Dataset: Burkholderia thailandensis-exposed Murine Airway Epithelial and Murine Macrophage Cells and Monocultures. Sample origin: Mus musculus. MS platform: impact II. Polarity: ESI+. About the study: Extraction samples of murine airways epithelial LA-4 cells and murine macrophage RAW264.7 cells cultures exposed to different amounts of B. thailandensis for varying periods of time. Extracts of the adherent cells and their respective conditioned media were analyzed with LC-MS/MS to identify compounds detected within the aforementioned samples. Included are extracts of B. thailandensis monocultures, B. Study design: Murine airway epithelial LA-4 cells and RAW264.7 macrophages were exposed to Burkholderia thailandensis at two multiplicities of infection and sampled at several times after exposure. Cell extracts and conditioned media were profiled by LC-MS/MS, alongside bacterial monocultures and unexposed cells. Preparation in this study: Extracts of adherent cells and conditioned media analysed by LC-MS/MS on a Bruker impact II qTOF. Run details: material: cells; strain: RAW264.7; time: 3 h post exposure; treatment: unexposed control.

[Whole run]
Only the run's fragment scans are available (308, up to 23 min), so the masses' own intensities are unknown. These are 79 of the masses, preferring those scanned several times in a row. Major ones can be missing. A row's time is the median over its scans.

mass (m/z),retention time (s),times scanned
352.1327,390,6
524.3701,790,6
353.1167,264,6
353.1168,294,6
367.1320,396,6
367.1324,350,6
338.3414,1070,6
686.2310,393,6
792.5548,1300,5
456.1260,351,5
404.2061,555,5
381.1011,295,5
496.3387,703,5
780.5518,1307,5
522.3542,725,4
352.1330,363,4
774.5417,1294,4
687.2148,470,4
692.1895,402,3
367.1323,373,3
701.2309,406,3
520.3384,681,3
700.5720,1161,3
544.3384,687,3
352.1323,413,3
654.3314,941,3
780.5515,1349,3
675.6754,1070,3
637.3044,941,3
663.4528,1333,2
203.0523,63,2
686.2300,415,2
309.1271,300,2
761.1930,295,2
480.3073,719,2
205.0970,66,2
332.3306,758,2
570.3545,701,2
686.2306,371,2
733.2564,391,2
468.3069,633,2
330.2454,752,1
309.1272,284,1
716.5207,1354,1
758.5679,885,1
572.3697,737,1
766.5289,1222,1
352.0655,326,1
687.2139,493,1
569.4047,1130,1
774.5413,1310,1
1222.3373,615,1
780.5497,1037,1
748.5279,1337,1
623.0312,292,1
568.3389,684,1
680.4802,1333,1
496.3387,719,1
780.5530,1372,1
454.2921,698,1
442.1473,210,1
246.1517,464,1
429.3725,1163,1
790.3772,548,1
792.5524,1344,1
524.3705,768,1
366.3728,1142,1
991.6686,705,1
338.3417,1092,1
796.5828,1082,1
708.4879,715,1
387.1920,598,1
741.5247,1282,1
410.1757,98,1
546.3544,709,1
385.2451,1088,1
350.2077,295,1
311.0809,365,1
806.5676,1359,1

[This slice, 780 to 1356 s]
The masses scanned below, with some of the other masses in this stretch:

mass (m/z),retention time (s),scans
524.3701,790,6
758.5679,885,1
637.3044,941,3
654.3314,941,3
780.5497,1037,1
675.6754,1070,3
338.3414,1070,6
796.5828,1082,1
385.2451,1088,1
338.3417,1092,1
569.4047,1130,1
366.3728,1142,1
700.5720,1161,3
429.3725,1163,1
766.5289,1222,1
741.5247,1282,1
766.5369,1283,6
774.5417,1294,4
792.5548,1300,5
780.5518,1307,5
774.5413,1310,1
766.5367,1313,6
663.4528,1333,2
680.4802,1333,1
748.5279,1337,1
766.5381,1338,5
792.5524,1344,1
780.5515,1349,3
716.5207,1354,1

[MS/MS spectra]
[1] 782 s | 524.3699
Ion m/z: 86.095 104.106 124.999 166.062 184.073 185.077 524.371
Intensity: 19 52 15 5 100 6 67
Level 3: LPC 18:0 | C26H54NO7P | [M+H]+.
Peak formulas, by exact mass:
  86.095 C5H12N+
  104.106 C5H14NO+
  124.999 C2H6O4P+
  166.062 C5H13NO3P+
  524.371 C26H55NO7P+ (precursor)

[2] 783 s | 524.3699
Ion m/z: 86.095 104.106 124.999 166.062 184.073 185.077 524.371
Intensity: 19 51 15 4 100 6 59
Lipid: LPC 18:0 (C26H54NO7P, [M+H]+). The spectrum gives chain length, not branching or attachment site.
Peak formulas, by exact mass:
  86.095 C5H12N+
  104.106 C5H14NO+
  124.999 C2H6O4P+
  166.062 C5H13NO3P+
  524.371 C26H55NO7P+ (precursor)

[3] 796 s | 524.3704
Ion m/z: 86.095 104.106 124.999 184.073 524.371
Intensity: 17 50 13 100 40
[M+H]+ of LPC 18:0, C26H54NO7P (rule-based lipid annotation).
Peak formulas, by exact mass:
  86.095 C5H12N+
  104.106 C5H14NO+
  124.999 C2H6O4P+
  524.371 C26H55NO7P+ (precursor)

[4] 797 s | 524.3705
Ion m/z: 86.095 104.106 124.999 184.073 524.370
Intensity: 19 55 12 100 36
LPC 18:0, C26H54NO7P, [M+H]+; lysophosphatidylcholine by its class-specific fragments.
Peak formulas, by exact mass:
  86.095 C5H12N+
  104.106 C5H14NO+
  124.999 C2H6O4P+
  524.370 C26H55NO7P+ (precursor)

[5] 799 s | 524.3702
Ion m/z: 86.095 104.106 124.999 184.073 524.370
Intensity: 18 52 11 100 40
Lipid: LPC 18:0 (C26H54NO7P, [M+H]+).
Peak formulas, by exact mass:
  86.095 C5H12N+
  104.106 C5H14NO+
  124.999 C2H6O4P+
  524.370 C26H55NO7P+ (precursor)

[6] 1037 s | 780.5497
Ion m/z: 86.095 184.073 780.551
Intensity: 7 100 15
Ion C44H79NO8P+, likely [M+H]+ of C44H78NO8P; structure open. Estimated probability 0.87. Likely class: Glycerophospholipids. This scan alone may not settle the call.
Peak formulas, by exact mass:
  86.095 C5H12N+
  780.551 C44H79NO8P+ (precursor)

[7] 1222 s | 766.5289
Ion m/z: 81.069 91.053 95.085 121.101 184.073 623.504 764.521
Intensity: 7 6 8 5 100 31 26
Low-mass fragments fit 95.085 C7H11+, 81.069 C6H9+. Formula: undetermined. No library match.

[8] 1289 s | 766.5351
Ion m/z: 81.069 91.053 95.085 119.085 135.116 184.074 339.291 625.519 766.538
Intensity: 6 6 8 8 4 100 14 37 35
Composition C43H77NO8P+; not identified further. Estimated probability 1.00. Likely class: Glycerophospholipids.
Peak formulas, by exact mass:
  81.069 C6H9+
  91.053 C7H7+
  95.085 C7H11+
  119.085 C9H11+
  135.116 C10H15+
  766.538 C43H77NO8P+ (precursor)

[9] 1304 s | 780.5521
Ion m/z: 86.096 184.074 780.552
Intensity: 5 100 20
Ion C44H79NO8P+, likely [M+H]+ of C44H78NO8P; structure open. Estimated probability 0.95. Likely class: Glycerophospholipids.
Peak formulas, by exact mass:
  86.096 C5H12N+
  780.552 C44H79NO8P+ (precursor)

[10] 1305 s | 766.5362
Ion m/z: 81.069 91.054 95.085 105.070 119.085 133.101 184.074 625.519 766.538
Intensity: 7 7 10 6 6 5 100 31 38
Composition C43H77NO8P+; not identified further. Estimated probability 1.00. Likely class: Glycerophospholipids.
Peak formulas, by exact mass:
  81.069 C6H9+
  91.054 C7H7+
  95.085 C7H11+
  105.070 C8H9+
  119.085 C9H11+
  133.101 C10H13+
  766.538 C43H77NO8P+ (precursor)

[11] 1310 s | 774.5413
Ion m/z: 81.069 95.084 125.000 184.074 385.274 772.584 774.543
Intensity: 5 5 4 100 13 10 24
Tentative composition C45H77NO7P+.
Peak formulas, by exact mass:
  81.069 C6H9+
  95.084 C7H11+
  385.274 C28H35N+•
  774.543 C45H77NO7P+ (precursor)

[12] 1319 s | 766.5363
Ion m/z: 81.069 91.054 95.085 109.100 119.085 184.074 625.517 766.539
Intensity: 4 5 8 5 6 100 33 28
Composition C43H77NO8P+; not identified further. Estimated probability 1.00. Likely class: Glycerophospholipids.
Peak formulas, by exact mass:
  81.069 C6H9+
  91.054 C7H7+
  95.085 C7H11+
  109.100 C8H13+
  119.085 C9H11+
  625.517 C41H69O4+
  766.539 C43H77NO8P+ (precursor)

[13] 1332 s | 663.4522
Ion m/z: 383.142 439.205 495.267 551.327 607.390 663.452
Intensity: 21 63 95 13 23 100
Composition C42H64O4P+; not identified further. This scan alone may not settle the call.

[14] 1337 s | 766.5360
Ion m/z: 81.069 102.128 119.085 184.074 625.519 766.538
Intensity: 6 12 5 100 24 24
Composition C43H77NO8P+; not identified further. Estimated probability 1.00.
Peak formulas, by exact mass:
  81.069 C6H9+
  102.128 C6H16N+
  119.085 C9H11+
  766.538 C43H77NO8P+ (precursor)

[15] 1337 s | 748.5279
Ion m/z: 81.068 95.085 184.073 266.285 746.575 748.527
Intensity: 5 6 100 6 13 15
Formula only (level 4): ion C43H75NO7P+; adduct uncertain.
Peak formulas, by exact mass:
  81.068 C6H9+
  95.085 C7H11+
  748.527 C43H75NO7P+ (precursor)

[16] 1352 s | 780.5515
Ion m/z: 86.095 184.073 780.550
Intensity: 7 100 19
Composition C44H79NO8P+; not identified further. Estimated probability 0.98. Likely class: Glycerophospholipids.
Peak formulas, by exact mass:
  86.095 C5H12N+
  780.550 C44H79NO8P+ (precursor)

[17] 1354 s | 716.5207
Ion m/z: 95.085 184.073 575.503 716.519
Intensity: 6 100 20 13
Composition C39H75NO8P+; not identified further. This scan alone may not settle the call.

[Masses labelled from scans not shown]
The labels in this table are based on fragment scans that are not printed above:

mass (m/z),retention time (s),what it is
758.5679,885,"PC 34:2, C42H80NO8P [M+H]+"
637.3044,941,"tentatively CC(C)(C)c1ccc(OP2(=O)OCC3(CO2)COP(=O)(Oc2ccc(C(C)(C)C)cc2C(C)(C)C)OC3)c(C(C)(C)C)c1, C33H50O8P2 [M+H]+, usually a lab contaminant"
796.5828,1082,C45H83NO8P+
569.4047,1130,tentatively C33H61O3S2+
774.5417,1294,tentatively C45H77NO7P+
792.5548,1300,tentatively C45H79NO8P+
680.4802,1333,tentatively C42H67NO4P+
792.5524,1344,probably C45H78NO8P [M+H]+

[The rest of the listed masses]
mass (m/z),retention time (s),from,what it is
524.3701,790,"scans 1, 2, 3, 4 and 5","LPC 18:0, C26H54NO7P [M+H]+"
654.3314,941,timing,"probably [M+NH4]+ of the molecule that gives 637.3044 (C33H50O8P2), usually a lab contaminant"
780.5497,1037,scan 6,probably C44H78NO8P [M+H]+
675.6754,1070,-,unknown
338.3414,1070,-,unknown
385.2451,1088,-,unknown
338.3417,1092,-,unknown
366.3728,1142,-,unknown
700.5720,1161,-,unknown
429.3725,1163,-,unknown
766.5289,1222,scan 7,unknown
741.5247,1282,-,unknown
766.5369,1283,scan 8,C43H77NO8P+
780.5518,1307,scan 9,probably C44H78NO8P [M+H]+
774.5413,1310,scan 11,tentatively C45H77NO7P+
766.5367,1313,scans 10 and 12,C43H77NO8P+
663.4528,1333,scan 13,probably C42H64O4P+
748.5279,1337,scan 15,C43H75NO7P+
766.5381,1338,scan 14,C43H77NO8P+
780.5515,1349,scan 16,C44H79NO8P+
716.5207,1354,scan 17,probably C39H75NO8P+

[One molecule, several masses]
- At 941 s, 2 masses probably come from one molecule, tentatively CC(C)(C)c1ccc(OP2(=O)OCC3(CO2)COP(=O)(Oc2ccc(C(C)(C)C)cc2C(C)(C)C)OC3)c(C(C)(C)C)c1 (C33H50O8P2), usually a lab contaminant: 637.3044 [M+H]+ and 654.3314 [M+NH4]+.